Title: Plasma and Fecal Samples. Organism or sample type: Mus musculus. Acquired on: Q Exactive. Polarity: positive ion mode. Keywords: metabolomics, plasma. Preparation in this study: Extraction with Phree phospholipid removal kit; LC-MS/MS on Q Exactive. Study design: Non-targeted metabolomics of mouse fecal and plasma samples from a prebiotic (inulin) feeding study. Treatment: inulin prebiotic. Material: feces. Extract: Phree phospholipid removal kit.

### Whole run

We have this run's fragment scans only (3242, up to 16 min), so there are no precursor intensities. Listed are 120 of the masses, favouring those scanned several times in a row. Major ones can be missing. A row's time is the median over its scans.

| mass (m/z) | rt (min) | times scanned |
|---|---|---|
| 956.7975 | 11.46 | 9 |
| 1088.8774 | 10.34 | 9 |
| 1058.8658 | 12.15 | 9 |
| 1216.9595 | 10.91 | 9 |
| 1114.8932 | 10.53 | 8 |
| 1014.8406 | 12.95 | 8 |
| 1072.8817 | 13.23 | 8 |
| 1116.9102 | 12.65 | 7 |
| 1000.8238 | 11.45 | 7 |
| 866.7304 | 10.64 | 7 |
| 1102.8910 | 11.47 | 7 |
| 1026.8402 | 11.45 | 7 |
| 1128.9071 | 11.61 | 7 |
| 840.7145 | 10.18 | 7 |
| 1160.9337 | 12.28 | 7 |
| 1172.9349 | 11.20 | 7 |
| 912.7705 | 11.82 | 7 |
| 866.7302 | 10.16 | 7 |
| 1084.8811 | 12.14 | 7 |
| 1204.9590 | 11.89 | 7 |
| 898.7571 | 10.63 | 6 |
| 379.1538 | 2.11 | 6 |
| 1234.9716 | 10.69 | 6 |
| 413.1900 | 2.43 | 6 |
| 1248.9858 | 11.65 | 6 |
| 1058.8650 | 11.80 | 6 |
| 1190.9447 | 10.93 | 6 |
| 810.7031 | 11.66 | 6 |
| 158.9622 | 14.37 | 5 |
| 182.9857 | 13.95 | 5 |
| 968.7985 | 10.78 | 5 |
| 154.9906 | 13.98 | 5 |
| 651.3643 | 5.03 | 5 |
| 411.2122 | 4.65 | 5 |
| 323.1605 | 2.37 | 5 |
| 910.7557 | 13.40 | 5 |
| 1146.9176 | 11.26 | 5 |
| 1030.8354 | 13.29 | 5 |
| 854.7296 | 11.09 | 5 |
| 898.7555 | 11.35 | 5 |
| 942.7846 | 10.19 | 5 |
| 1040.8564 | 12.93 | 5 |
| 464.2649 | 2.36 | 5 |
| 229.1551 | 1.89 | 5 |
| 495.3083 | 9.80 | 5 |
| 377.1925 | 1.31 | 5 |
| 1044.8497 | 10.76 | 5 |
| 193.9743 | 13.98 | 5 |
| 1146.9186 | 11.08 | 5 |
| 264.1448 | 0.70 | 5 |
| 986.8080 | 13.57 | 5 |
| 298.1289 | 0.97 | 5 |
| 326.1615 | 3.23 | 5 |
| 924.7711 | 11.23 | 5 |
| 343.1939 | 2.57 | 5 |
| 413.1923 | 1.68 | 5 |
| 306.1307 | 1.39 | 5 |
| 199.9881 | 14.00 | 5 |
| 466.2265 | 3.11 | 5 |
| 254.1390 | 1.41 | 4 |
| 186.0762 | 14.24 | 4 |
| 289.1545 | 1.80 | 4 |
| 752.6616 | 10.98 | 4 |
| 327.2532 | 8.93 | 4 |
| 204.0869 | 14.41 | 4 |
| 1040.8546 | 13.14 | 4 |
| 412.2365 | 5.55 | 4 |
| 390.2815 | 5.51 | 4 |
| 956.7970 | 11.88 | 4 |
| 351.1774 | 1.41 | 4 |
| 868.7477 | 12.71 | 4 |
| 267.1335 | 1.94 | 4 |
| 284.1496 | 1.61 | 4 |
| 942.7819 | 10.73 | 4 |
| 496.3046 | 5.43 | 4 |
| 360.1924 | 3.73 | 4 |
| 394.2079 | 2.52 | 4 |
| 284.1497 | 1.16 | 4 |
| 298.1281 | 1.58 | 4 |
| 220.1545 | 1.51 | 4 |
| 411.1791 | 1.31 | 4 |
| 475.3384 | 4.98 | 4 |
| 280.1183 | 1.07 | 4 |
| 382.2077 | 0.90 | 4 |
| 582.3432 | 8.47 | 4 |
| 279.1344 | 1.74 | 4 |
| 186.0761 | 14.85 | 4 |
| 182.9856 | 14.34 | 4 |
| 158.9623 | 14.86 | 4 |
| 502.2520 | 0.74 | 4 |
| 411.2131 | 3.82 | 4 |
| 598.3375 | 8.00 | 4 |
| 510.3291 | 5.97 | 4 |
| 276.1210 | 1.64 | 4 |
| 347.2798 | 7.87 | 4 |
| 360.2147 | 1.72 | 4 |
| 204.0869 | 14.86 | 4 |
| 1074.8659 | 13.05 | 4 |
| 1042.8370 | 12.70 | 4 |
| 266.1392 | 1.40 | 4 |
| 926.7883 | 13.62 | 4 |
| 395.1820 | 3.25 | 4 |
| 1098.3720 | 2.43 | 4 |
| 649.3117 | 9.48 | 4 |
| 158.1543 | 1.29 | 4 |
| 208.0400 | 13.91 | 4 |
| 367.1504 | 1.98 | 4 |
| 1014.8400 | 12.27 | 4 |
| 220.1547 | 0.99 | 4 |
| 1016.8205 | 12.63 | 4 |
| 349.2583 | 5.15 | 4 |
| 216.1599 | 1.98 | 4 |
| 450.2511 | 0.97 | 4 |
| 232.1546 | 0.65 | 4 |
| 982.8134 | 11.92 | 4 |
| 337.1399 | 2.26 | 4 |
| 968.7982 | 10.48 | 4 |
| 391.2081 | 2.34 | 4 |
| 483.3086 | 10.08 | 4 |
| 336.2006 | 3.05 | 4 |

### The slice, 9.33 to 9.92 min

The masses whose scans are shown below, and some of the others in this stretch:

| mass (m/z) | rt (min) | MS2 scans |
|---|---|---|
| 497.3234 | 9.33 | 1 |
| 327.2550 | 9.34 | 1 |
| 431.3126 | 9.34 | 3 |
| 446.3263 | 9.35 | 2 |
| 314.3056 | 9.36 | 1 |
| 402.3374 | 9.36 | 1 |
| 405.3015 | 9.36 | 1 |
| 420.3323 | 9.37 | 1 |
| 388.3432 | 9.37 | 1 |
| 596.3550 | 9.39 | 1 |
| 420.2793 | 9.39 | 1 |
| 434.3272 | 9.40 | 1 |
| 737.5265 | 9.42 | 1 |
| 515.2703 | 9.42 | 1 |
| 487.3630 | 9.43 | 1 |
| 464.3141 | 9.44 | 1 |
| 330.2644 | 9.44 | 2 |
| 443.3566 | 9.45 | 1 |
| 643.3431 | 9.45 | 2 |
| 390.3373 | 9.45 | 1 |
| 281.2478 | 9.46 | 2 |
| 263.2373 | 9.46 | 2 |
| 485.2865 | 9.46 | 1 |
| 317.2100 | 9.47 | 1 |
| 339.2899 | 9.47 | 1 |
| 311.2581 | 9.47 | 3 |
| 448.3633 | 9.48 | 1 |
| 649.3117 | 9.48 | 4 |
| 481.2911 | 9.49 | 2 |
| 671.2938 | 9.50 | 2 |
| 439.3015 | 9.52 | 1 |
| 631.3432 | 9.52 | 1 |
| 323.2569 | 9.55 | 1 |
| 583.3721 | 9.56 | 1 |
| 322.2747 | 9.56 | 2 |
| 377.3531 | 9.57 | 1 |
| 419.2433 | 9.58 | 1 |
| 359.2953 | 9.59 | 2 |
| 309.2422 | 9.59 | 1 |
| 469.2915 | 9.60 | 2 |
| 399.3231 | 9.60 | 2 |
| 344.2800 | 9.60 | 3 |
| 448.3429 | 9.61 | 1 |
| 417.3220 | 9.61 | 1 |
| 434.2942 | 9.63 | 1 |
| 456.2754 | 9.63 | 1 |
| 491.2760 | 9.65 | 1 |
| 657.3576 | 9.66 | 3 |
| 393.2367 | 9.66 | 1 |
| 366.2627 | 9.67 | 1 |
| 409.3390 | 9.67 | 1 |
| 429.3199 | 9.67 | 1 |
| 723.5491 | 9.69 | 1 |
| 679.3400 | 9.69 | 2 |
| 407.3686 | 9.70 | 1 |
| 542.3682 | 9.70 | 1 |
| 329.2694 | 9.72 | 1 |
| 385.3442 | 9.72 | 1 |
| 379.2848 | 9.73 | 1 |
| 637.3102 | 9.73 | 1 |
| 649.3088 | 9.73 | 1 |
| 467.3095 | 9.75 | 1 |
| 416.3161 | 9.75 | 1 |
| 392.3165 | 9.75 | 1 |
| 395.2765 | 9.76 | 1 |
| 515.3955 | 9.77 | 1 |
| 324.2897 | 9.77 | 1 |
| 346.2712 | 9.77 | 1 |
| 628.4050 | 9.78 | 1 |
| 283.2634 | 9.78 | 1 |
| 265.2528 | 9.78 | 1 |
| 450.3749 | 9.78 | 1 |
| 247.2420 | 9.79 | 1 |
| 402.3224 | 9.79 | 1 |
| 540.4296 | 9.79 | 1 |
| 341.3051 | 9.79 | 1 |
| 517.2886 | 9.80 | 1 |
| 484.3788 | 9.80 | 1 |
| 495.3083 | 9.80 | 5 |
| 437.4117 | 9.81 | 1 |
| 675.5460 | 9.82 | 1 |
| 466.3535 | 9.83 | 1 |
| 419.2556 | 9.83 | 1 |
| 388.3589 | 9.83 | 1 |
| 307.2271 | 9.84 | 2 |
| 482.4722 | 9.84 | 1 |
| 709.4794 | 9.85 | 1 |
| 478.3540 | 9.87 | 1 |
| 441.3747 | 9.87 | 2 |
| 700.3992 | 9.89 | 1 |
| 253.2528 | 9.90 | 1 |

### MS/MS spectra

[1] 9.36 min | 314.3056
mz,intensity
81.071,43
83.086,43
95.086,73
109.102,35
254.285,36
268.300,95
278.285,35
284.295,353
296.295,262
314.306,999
Ion formula C19H40NO2+; adduct and structure open. (p = 1.00).
Peak formulas, by exact mass: m/z 81.071 C6H9+; m/z 83.086 C6H11+; m/z 95.086 C7H11+; m/z 109.102 C8H13+; m/z 254.285 C17H36N+ (loss of C2H4O2); m/z 268.300 C18H38N+ (loss of CH2O2); m/z 278.285 C19H36N+ (loss of 2 H2O); m/z 284.295 C18H38NO+ (loss of CH2O); m/z 296.295 C19H38NO+ (loss of H2O); m/z 314.306 C19H40NO2+ precursor

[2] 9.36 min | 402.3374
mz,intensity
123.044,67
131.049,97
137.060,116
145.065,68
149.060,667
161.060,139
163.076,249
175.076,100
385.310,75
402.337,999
Ion formula C26H44NO2+; adduct and structure open. (p = 0.99).
Peak formulas, by exact mass: m/z 123.044 C7H7O2+; m/z 131.049 C9H7O+; m/z 137.060 C8H9O2+; m/z 145.065 C10H9O+; m/z 149.060 C9H9O2+; m/z 161.060 C10H9O2+; m/z 163.076 C10H11O2+; m/z 175.076 C11H11O2+; m/z 385.310 C26H41O2+ (loss of NH3); m/z 402.337 C26H44NO2+ precursor

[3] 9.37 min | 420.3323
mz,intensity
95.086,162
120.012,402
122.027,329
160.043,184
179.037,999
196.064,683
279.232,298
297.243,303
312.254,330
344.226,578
Fragments with one fitting formula: 95.086 C7H11+.

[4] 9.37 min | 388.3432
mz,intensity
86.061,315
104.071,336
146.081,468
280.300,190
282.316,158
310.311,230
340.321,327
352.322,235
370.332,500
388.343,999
Best ion formula, uncertain: C22H46NO4+. Another ion of the same compound would help confirm this. (p = 0.77).
Peak formulas, by exact mass: m/z 86.061 C4H8NO+; m/z 104.071 C4H10NO2+; m/z 146.081 C6H12NO3+; m/z 280.300 C19H38N+ (loss of C3H8O4); m/z 282.316 C19H40N+ (loss of C3H6O4); m/z 310.311 C20H40NO+ (loss of C2H6O3); m/z 340.321 C21H42NO2+ (loss of CH4O2); m/z 352.322 C22H42NO2+ (loss of 2 H2O); m/z 370.332 C22H44NO3+ (loss of H2O); m/z 388.343 C22H46NO4+ precursor

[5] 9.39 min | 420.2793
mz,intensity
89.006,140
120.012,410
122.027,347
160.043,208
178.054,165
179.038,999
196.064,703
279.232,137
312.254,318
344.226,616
Likely formula C21H41NO5S ([M+H]+, ion C21H42NO5S+). (p = 0.93).
Peak formulas, by exact mass: m/z 89.006 C3H5OS+; m/z 120.012 C3H6NO2S+; m/z 122.027 C3H8NO2S+; m/z 160.043 C6H10NO2S+; m/z 178.054 C6H12NO3S+; m/z 179.038 C6H11O4S+; m/z 196.064 C6H14NO4S+; m/z 279.232 C18H31O2+; m/z 312.254 C18H34NO3+ (loss of C3H8O2S); m/z 344.226 C18H34NO3S+ (loss of C3H8O2)
Candidates for C21H41NO5S [M+H]+, with the chance of each: CCCCCCCCCCCCCCC(=O)NC(CSCC(O)CO)C(=O)O (in silico) (23%); other (77%)

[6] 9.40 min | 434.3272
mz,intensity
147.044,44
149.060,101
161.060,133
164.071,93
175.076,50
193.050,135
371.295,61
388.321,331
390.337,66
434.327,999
Ion formula C26H44NO4+; adduct and structure open. (p = 0.98).
Peak formulas, by exact mass: m/z 147.044 C9H7O2+; m/z 149.060 C9H9O2+; m/z 161.060 C10H9O2+; m/z 164.071 C9H10NO2+; m/z 175.076 C11H11O2+; m/z 193.050 C10H9O4+; m/z 371.295 C25H39O2+ (loss of CH5NO2); m/z 388.321 C25H42NO2+ (loss of CH2O2); m/z 390.337 C25H44NO2+ (loss of CO2); m/z 434.327 C26H44NO4+ precursor

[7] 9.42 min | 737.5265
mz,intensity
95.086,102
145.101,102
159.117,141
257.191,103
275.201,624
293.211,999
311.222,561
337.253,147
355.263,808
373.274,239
Fragments with one fitting formula: 159.117 C12H15+, 145.101 C11H13+, 95.086 C7H11+. Candidate ion formulas, none certain: C48H69N2O4+, score 0.17.

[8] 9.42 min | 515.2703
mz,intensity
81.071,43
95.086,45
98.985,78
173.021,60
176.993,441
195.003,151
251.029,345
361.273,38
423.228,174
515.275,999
Fragments with one fitting formula: 95.086 C7H11+, 81.071 C6H9+.

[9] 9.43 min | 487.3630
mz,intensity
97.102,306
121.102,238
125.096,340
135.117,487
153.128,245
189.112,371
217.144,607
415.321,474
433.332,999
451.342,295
Likely formula C27H50O7 ([M+H]+, ion C27H51O7+). (p = 0.96). Class: Fatty Acyls.
Peak formulas, by exact mass: m/z 97.102 C7H13+; m/z 121.102 C9H13+; m/z 125.096 C8H13O+; m/z 135.117 C10H15+; m/z 153.128 C10H17O+; m/z 189.112 C9H17O4+; m/z 217.144 C11H21O4+; m/z 415.321 C27H43O3+; m/z 433.332 C27H45O4+ (loss of 3 H2O); m/z 451.342 C27H47O5+ (loss of 2 H2O)

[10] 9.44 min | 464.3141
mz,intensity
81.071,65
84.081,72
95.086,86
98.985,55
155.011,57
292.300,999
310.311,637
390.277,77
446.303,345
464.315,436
Likely formula C23H46NO6P ([M+H]+, ion C23H47NO6P+). (p = 0.96).
Peak formulas, by exact mass: m/z 81.071 C6H9+; m/z 84.081 C5H10N+; m/z 95.086 C7H11+; m/z 98.985 H4O4P+; m/z 155.011 C3H8O5P+; m/z 292.300 C20H38N+ (loss of C3H9O6P); m/z 310.311 C20H40NO+ (loss of C3H7O5P); m/z 390.277 C20H41NO4P+ (loss of C3H6O2); m/z 446.303 C23H45NO5P+ (loss of H2O); m/z 464.315 C23H47NO6P+ precursor
Candidates for C23H46NO6P [M+H]+, with the chance of each: CCCCCC=CCC=CCCCCCCCCNCCOP(=O)(O)OCC(O)CO (in silico) (13%); other (87%)

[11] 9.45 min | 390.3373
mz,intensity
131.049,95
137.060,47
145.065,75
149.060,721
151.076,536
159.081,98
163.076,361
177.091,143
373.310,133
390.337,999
Ion formula C25H44NO2+; adduct and structure open. (p = 1.00).
Peak formulas, by exact mass: m/z 131.049 C9H7O+; m/z 137.060 C8H9O2+; m/z 145.065 C10H9O+; m/z 149.060 C9H9O2+; m/z 151.076 C9H11O2+; m/z 159.081 C11H11O+; m/z 163.076 C10H11O2+; m/z 177.091 C11H13O2+; m/z 373.310 C25H41O2+ (loss of NH3); m/z 390.337 C25H44NO2+ precursor

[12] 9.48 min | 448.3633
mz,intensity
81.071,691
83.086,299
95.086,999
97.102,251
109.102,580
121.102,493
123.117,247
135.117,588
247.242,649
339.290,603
Tentatively Diglyceryl monooleate, CCCCCCCCC=CCCCCCCCC(=O)OCC(O)COCC(O)CO or a related isomer (C24H46O6, [M+NH4]+). (p = 0.51).
Peak formulas, by exact mass: m/z 81.071 C6H9+; m/z 83.086 C6H11+; m/z 95.086 C7H11+; m/z 97.102 C7H13+; m/z 109.102 C8H13+; m/z 121.102 C9H13+; m/z 123.117 C9H15+; m/z 135.117 C10H15+; m/z 339.290 C21H39O3+
Candidates for C24H46O6 [M+NH4]+, with the chance of each: Diglyceryl monooleate, CCCCCCCCC=CCCCCCCCC(=O)OCC(O)COCC(O)CO (27%); [2-(2,3-dihydroxypropoxy)-3-hydroxypropyl] octadec-9-enoate, CCCCCCCCC=CCCCCCCCC(=O)OCC(CO)OCC(O)CO (9%); CCCCCCCCC=CCCCCCCCC(=O)OC(CO)COCC(O)CO (6%); other (58%)

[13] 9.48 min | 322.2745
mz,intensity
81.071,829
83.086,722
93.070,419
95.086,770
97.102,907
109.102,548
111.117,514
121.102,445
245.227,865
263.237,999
Ion formula C20H36NO2+; adduct and structure open. (p = 0.97).
Peak formulas, by exact mass: m/z 81.071 C6H9+; m/z 83.086 C6H11+; m/z 93.070 C7H9+; m/z 95.086 C7H11+; m/z 97.102 C7H13+; m/z 109.102 C8H13+; m/z 111.117 C8H15+; m/z 121.102 C9H13+; m/z 245.227 C18H29+ (loss of C2H7NO2); m/z 263.237 C18H31O+ (loss of C2H5NO)

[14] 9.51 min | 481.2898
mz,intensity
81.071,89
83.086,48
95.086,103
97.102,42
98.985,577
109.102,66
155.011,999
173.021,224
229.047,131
Tentatively the lipid LPG O-17:2 (C23H45O8P, [M+H]+). (p = 0.57).
Peak formulas, by exact mass: m/z 81.071 C6H9+; m/z 83.086 C6H11+; m/z 95.086 C7H11+; m/z 97.102 C7H13+; m/z 98.985 H4O4P+; m/z 109.102 C8H13+; m/z 155.011 C3H8O5P+; m/z 173.021 C3H10O6P+; m/z 229.047 C6H14O7P+

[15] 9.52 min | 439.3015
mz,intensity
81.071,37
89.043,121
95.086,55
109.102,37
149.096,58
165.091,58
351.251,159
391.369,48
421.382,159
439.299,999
Best ion formula, uncertain: C21H45NO6P+. The selected precursor is its M+1 isotope peak. (p = 0.60)

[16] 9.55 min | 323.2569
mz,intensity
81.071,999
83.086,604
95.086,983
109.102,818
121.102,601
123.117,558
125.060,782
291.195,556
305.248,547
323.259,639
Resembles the [M+H]+ spectrum of FA 20:3 (m/z 307.2632); the precursor differs by +O. (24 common, 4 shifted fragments) Ion C20H35O3+, neutral C20H34O3. The scaffold is a hypothesis.
Peak formulas, by exact mass: m/z 81.071 C6H9+; m/z 83.086 C6H11+; m/z 95.086 C7H11+; m/z 109.102 C8H13+; m/z 121.102 C9H13+; m/z 123.117 C9H15+; m/z 305.248 C20H33O2+ (loss of H2O); m/z 323.259 C20H35O3+ precursor

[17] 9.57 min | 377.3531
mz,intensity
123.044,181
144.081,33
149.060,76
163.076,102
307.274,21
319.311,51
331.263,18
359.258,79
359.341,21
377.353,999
Fragments with one fitting formula: 144.081 C10H10N+, 123.044 C7H7O2+.

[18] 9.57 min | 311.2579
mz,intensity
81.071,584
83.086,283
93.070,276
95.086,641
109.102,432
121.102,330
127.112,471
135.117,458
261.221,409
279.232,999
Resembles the [M+H-H2O]+ spectrum of FA 18:1;O2 (m/z 297.2424); the precursor differs by +CH2. 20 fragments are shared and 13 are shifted. That gives C19H35O3+. Most simply one more CH2 (methylated form or homolog), position undetermined. The scaffold is a hypothesis.
Peak formulas, by exact mass: m/z 81.071 C6H9+; m/z 83.086 C6H11+; m/z 93.070 C7H9+; m/z 95.086 C7H11+; m/z 109.102 C8H13+; m/z 121.102 C9H13+ (loss of C10H22O3); m/z 127.112 C8H15O+ (loss of C11H20O2); m/z 135.117 C10H15+ (loss of C9H20O3); m/z 261.221 C18H29O+; m/z 279.232 C18H31O2+ (loss of CH4O)

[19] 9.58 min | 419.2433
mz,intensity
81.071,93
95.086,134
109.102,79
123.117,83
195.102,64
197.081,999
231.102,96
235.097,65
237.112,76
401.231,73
Ion formula C24H35O6+; adduct and structure open. (p = 1.00).
Peak formulas, by exact mass: m/z 81.071 C6H9+; m/z 95.086 C7H11+; m/z 109.102 C8H13+; m/z 123.117 C9H15+; m/z 195.102 C11H15O3+; m/z 197.081 C10H13O4+; m/z 231.102 C14H15O3+ (loss of C10H20O3); m/z 235.097 C13H15O4+ (loss of C11H20O2); m/z 237.112 C13H17O4+ (loss of C11H18O2)

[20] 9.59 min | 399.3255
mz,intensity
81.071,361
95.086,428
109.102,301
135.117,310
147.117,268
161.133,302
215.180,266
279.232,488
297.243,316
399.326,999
Ion formula C27H43O2+; adduct and structure open. (p = 0.99).
Peak formulas, by exact mass: m/z 81.071 C6H9+; m/z 95.086 C7H11+; m/z 109.102 C8H13+; m/z 135.117 C10H15+; m/z 147.117 C11H15+; m/z 161.133 C12H17+; m/z 215.180 C16H23+ (loss of C11H20O2); m/z 279.232 C18H31O2+ (loss of C9H12); m/z 399.326 C27H43O2+ precursor
Candidates, with the chance of each: 3beta,7beta-Dihydroxy-5beta-cholestan-26-oic acid, CC(CCCC(C)C1CCC2C3C(O)CC4CC(O)CCC4(C)C3CCC12C)C(=O)O as [M+H-2H2O]+ (18%); 3-hydroxy-5-cholestenoic acid, CC(CCCC(C)C1CCC2C3CC=C4CC(O)CCC4(C)C3CCC12C)C(=O)O as [M+H-H2O]+ (11%); Bile acid, CCC1C(O)C2C3CCC(C(C)CC(C)C(=O)O)C3(C)CCC2C2(C)CCC(O)CC12 as [M+H-2H2O]+ (4%); 3beta,12alpha-Dihydroxy-5beta-cholestan-26-oic acid, CC(CCCC(C)C1CCC2C3CCC4CC(O)CCC4(C)C3CC(O)C12C)C(=O)O as [M+H-2H2O]+ (3%); CC(CCCC(C)C1CCC2C3C(O)CC4CC=CCC4(C)C3CCC12C)C(=O)O as [M+H-H2O]+ (3%); other (61%)

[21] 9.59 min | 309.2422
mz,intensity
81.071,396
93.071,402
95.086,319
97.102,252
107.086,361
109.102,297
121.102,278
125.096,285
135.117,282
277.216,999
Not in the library, but it fragments like FA 18:2;O offset by +12.0000 = +C. 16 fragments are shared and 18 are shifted. So [M+H]+ of C19H32O3. Treat the relationship as a lead only.
Peak formulas, by exact mass: m/z 81.071 C6H9+; m/z 93.071 C7H9+; m/z 95.086 C7H11+; m/z 97.102 C7H13+; m/z 107.086 C8H11+; m/z 109.102 C8H13+; m/z 121.102 C9H13+ (loss of C10H20O3); m/z 125.096 C8H13O+ (loss of C11H20O2); m/z 135.117 C10H15+ (loss of C9H18O3)

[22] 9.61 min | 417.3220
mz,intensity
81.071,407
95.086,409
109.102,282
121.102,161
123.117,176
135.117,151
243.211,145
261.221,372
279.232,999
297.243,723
Fragments with one fitting formula: 135.117 C10H15+, 123.117 C9H15+, 121.102 C9H13+, 109.102 C8H13+, 95.086 C7H11+, 81.071 C6H9+. Candidate ion formulas, none certain: C23H45O6+, score 0.40; C24H41N4O2+, score 0.14.

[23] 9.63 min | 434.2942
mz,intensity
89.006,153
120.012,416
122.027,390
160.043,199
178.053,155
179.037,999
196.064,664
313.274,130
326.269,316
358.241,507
Tentatively CCCCCCCCCCCCCCCC(=O)NC(CSCC(O)CO)C(=O)O or a related isomer (C22H43NO5S, [M+H]+). (p = 0.50). Class: Carboxylic acids and derivatives.
Peak formulas, by exact mass: m/z 89.006 C3H5OS+; m/z 120.012 C3H6NO2S+; m/z 122.027 C3H8NO2S+; m/z 160.043 C6H10NO2S+; m/z 178.053 C6H12NO3S+; m/z 179.037 C6H11O4S+; m/z 196.064 C6H14NO4S+; m/z 313.274 C19H37O3+ (loss of C3H7NO2S); m/z 326.269 C19H36NO3+ (loss of C3H8O2S); m/z 358.241 C19H36NO3S+ (loss of C3H8O2)

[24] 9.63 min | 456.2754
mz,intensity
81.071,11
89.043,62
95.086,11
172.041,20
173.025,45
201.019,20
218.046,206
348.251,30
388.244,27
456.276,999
Comes out with scan 23, and the two masses fit one molecule, C22H43NO5S, as [M+H]+ there and [M+Na]+ here. The ion is then C22H43NNaO5S+.
Peak formulas, by exact mass: m/z 81.071 C6H9+; m/z 89.043 C4H9S+; m/z 95.086 C7H11+; m/z 348.251 C19H35NNaO3+ (loss of C3H8O2S); m/z 456.276 C22H43NNaO5S+ precursor
Candidates for C22H43NO5S [M+Na]+, with the chance of each: CCCCCCCCCCCCCCCC(=O)NC(CSCC(O)CO)C(=O)O (28%); other (72%)

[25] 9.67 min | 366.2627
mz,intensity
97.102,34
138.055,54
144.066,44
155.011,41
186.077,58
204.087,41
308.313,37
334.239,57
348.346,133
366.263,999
Best ion formula, uncertain: C21H36NO4+. This scan alone may not settle the call. (p = 0.78).
Peak formulas, by exact mass: m/z 97.102 C7H13+; m/z 138.055 C7H8NO2+; m/z 144.066 C6H10NO3+; m/z 186.077 C8H12NO4+ (loss of C13H24); m/z 334.239 C20H32NO3+ (loss of CH4O); m/z 366.263 C21H36NO4+ precursor

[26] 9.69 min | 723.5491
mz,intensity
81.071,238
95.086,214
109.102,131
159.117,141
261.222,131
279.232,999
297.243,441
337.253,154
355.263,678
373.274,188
Fragments with one fitting formula: 159.117 C12H15+, 109.102 C8H13+, 95.086 C7H11+, 81.071 C6H9+. Candidate ion formulas, none certain: C46H76O4P+, score 0.10.

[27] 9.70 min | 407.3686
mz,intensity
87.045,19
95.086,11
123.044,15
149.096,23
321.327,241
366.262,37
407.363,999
Fragments with one fitting formula: 149.096 C10H13O+, 123.044 C7H7O2+, 87.045 C4H7O2+.

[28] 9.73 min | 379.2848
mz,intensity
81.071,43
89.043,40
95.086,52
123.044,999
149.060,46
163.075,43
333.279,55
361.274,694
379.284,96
Ion formula C23H39O4+; adduct and structure open. (p = 1.00).
Peak formulas, by exact mass: m/z 81.071 C6H9+; m/z 95.086 C7H11+; m/z 123.044 C7H7O2+; m/z 149.060 C9H9O2+; m/z 163.075 C10H11O2+; m/z 333.279 C22H37O2+ (loss of CH2O2); m/z 361.274 C23H37O3+ (loss of H2O); m/z 379.284 C23H39O4+ precursor

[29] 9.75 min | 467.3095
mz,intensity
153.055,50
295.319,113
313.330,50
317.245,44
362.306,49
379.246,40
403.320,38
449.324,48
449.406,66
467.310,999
Best ion formula, uncertain: C23H44N2NaO6+. Another ion of the same compound would help confirm this. (p = 0.70).
Peak formulas, by exact mass: m/z 153.055 C8H9O3+; m/z 379.246 C20H36NaO5+ (loss of C3H8N2O); m/z 467.310 C23H44N2NaO6+ precursor

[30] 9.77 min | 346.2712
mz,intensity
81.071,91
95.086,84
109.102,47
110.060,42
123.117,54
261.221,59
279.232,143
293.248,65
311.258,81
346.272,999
Ion formula C20H37NNaO2+; adduct and structure open. Another ion of the same compound would help confirm this. (p = 0.95).
Peak formulas, by exact mass: m/z 81.071 C6H9+; m/z 95.086 C7H11+; m/z 109.102 C8H13+; m/z 110.060 C6H8NO+; m/z 123.117 C9H15+; m/z 261.221 C18H29O+; m/z 279.232 C18H31O2+ (loss of C2H6NNa); m/z 293.248 C19H33O2+ (loss of CH4NNa); m/z 346.272 C20H37NNaO2+ precursor

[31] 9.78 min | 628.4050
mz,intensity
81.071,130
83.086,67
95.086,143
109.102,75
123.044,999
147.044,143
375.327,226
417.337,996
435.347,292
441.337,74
Likely formula C33H54O10 ([M+NH4]+, ion C33H58NO10+). (p = 0.91).
Peak formulas, by exact mass: m/z 81.071 C6H9+; m/z 83.086 C6H11+; m/z 95.086 C7H11+; m/z 109.102 C8H13+; m/z 123.044 C7H7O2+; m/z 147.044 C9H7O2+; m/z 375.327 C25H43O2+; m/z 417.337 C27H45O3+; m/z 435.347 C27H47O4+ (loss of C6H11NO6)
Candidates for C33H54O10 [M+NH4]+, with the chance of each: O=C(O)CCCCCCCCCCCCCCCCCCCCc1cc(O)cc(OC2OC(C(=O)O)C(O)C(O)C2O)c1 (in silico) (17%); other (83%)

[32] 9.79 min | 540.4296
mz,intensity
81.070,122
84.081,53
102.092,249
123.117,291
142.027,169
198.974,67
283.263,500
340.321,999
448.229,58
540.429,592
Likely formula C31H57NO6 ([M+H]+, ion C31H58NO6+). (p = 0.95).
Peak formulas, by exact mass: m/z 81.070 C6H9+; m/z 84.081 C5H10N+; m/z 102.092 C5H12NO+; m/z 123.117 C9H15+; m/z 142.027 C6H6O4+•; m/z 283.263 C18H35O2+; m/z 340.321 C21H42NO2+; m/z 540.429 C31H58NO6+ precursor
Candidates for C31H57NO6 [M+H]+, with the chance of each: CCCCCCCCCCCCCCCC(=O)OCCN1C(C)(C)CC(OC(=O)CCC(=O)O)CC1(C)C (in silico) (23%); other (77%)

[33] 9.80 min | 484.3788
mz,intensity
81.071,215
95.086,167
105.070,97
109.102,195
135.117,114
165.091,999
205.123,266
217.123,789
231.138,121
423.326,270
Best ion formula, uncertain: C31H50NO3+. (p = 0.67).
Peak formulas, by exact mass: m/z 81.071 C6H9+; m/z 95.086 C7H11+; m/z 105.070 C8H9+; m/z 109.102 C8H13+; m/z 135.117 C10H15+; m/z 165.091 C10H13O2+; m/z 205.123 C13H17O2+; m/z 217.123 C14H17O2+; m/z 231.138 C15H19O2+; m/z 423.326 C29H43O2+ (loss of C2H7NO)

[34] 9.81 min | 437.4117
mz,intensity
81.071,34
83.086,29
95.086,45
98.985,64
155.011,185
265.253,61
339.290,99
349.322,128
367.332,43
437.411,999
Fragments with one fitting formula: 95.086 C7H11+, 83.086 C6H11+, 81.071 C6H9+.

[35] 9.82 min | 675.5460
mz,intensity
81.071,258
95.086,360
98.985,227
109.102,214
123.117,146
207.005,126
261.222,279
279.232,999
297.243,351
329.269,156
Fragments with one fitting formula: 123.117 C9H15+, 109.102 C8H13+, 95.086 C7H11+, 81.071 C6H9+. Candidate ion formulas, none certain: C37H76N2O6P+, score 0.21.

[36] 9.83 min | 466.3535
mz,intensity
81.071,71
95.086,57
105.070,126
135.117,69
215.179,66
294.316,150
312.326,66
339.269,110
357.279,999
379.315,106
Ion formula C27H48NO5+; adduct and structure open. (p = 0.99). Class: Steroids and steroid derivatives.
Peak formulas, by exact mass: m/z 81.071 C6H9+; m/z 95.086 C7H11+; m/z 105.070 C8H9+; m/z 135.117 C10H15+; m/z 215.179 C16H23+; m/z 294.316 C20H40N+ (loss of C7H8O5); m/z 312.326 C20H42NO+ (loss of C7H6O4); m/z 339.269 C24H35O+; m/z 357.279 C24H37O2+

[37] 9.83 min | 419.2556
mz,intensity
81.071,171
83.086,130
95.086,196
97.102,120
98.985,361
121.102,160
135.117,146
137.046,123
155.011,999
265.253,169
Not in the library, but it fragments like LPA 18:1 offset by -18.0106 = -H2O. (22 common, 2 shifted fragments) Ion formula C21H40O6P+. Likely change: water lost: an anhydro form, or an in-source dehydration ion of the same compound. Treat the relationship as a lead only.
Peak formulas, by exact mass: m/z 81.071 C6H9+; m/z 83.086 C6H11+; m/z 95.086 C7H11+; m/z 97.102 C7H13+; m/z 98.985 H4O4P+; m/z 121.102 C9H13+; m/z 135.117 C10H15+; m/z 155.011 C3H8O5P+; m/z 265.253 C18H33O+ (loss of C3H7O5P)

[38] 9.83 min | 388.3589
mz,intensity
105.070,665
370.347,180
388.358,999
Likely formula C26H45NO ([M+H]+, ion C26H46NO+). (p = 0.87).
Peak formulas, by exact mass: m/z 105.070 C8H9+; m/z 370.347 C26H44N+ (loss of H2O); m/z 388.358 C26H46NO+ precursor

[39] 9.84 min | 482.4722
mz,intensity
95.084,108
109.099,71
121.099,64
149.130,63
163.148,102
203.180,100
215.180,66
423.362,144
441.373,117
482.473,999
Fragments with one fitting formula: 163.148 C12H19+.

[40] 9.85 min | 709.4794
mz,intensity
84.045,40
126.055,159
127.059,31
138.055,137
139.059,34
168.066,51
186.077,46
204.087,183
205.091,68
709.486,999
Fragments with one fitting formula: 168.066 C8H10NO3+, 138.055 C7H8NO2+, 126.055 C6H8NO2+, 84.045 C4H6NO+. Commonly read as 84.045 (glutamate or glutamine fragment), though other structures fit.

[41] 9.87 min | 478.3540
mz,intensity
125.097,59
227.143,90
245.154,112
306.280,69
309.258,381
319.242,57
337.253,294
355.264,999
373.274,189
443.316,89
Ion formula C28H48NO5+; adduct and structure open. Some main peaks are unassigned, so the spectrum may be mixed.

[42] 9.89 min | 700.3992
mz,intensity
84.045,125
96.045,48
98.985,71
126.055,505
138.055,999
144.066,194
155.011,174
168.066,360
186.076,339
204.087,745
Fragments with one fitting formula: 144.066 C6H10NO3+, 138.055 C7H8NO2+, 126.055 C6H8NO2+, 84.045 C4H6NO+.

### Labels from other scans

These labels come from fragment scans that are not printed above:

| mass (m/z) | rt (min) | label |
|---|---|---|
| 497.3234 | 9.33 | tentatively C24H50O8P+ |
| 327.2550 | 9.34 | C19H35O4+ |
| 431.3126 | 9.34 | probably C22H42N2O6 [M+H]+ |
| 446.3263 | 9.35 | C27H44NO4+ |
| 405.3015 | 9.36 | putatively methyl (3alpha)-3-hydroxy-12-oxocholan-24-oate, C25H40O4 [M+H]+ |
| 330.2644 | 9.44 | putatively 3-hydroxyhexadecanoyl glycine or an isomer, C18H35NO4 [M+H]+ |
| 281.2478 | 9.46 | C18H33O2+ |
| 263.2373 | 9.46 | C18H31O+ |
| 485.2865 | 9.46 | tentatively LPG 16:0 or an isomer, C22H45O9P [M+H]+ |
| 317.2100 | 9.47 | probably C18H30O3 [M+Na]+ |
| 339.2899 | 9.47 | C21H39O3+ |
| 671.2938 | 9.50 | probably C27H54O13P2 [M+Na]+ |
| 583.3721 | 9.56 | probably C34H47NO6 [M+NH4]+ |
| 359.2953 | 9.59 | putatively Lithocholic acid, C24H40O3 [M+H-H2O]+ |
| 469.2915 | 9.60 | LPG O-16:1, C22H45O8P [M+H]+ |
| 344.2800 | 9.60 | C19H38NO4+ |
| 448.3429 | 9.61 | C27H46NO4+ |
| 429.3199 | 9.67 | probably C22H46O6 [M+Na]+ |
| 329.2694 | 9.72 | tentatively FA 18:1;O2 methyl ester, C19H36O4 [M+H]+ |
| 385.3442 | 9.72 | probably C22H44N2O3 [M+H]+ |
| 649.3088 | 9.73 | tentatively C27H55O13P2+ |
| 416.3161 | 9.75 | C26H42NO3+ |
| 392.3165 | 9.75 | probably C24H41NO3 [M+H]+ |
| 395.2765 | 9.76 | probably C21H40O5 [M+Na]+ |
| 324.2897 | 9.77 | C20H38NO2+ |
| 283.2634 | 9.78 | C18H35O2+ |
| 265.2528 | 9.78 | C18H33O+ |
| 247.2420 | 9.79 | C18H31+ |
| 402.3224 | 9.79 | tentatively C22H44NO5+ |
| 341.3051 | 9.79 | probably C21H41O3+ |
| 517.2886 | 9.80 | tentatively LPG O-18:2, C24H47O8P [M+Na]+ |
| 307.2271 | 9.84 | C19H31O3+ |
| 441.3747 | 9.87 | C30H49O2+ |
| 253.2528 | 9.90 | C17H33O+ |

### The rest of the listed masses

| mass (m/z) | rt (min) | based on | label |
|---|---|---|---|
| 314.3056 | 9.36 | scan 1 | C19H40NO2+ |
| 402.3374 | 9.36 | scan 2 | C26H44NO2+ |
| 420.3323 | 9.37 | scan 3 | unknown |
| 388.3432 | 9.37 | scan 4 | tentatively C22H46NO4+ |
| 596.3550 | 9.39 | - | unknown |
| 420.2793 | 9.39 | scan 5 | probably C21H41NO5S [M+H]+ |
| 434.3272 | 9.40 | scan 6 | C26H44NO4+ |
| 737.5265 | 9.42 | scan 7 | unknown |
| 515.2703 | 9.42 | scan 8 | unknown |
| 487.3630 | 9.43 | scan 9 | probably C27H50O7 [M+H]+ |
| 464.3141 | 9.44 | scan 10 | probably C23H46NO6P [M+H]+ |
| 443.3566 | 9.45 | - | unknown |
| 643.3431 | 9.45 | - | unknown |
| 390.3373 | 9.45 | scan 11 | C25H44NO2+ |
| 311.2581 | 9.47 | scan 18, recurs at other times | C19H35O3+ (perhaps background, or a peak's tail) |
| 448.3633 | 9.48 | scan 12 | tentatively Diglyceryl monooleate or an isomer, C24H46O6 [M+NH4]+ |
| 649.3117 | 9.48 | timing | probably [M+H]+ of the molecule that gives 671.2938 (C27H54O13P2) |
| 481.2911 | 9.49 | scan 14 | tentatively LPG O-17:2, C23H45O8P [M+H]+ |
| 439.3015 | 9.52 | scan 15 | perhaps an isotope peak of C21H45NO6P+ |
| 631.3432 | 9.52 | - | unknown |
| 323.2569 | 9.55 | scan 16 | probably C20H34O3 [M+H]+ |
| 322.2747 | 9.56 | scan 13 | C20H36NO2+ |
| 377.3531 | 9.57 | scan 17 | unknown |
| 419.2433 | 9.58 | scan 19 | C24H35O6+ |
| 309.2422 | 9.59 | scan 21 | probably C19H32O3 [M+H]+ |
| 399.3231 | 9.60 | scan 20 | C27H43O2+ |
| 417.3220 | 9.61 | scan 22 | unknown |
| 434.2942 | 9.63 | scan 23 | tentatively CCCCCCCCCCCCCCCC(=O)NC(CSCC(O)CO)C(=O)O or an isomer, C22H43NO5S [M+H]+ |
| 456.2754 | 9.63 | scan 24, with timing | probably [M+Na]+ of the molecule that gives 434.2942 (tentatively CCCCCCCCCCCCCCCC(=O)NC(CSCC(O)CO)C(=O)O or an isomer) |
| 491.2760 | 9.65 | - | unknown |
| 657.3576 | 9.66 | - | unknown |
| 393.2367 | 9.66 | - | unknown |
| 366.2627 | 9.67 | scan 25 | tentatively C21H36NO4+ |
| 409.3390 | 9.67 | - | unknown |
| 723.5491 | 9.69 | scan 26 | unknown |
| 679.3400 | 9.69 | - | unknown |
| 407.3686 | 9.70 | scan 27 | unknown |
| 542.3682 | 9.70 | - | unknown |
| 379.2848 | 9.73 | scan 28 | C23H39O4+ |
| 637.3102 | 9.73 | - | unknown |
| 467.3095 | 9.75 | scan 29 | tentatively C23H44N2NaO6+ |
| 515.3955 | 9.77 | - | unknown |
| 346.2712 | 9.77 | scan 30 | probably C20H37NNaO2+ |
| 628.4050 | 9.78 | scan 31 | probably C33H54O10 [M+NH4]+ |
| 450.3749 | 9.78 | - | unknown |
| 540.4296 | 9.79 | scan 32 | probably C31H57NO6 [M+H]+ |
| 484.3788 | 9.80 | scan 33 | tentatively C31H50NO3+ |
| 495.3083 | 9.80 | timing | probably [M+H]+ of the molecule that gives 517.2886 (tentatively LPG O-18:2) |
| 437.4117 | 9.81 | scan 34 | unknown |
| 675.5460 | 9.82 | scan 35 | unknown |
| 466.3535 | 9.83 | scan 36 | C27H48NO5+ |
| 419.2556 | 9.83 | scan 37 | C21H40O6P+ |
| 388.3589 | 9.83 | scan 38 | probably C26H45NO [M+H]+ |
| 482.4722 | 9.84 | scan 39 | unknown |
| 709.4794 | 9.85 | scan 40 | unknown |
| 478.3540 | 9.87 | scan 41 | probably C28H48NO5+ (the spectrum may be mixed) |
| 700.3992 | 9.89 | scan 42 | unknown |

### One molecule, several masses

- At 9.50 min, 2 masses probably come from one molecule, C27H54O13P2: 671.2938 [M+Na]+ and 649.3117 [M+H]+.
- At 9.63 min, 2 masses probably come from one molecule, tentatively CCCCCCCCCCCCCCCC(=O)NC(CSCC(O)CO)C(=O)O or an isomer (C22H43NO5S): 434.2942 [M+H]+ and 456.2754 [M+Na]+.
- At 9.80 min, 2 masses probably come from one molecule, tentatively LPG O-18:2 (C24H47O8P): 517.2886 [M+Na]+ and 495.3083 [M+H]+.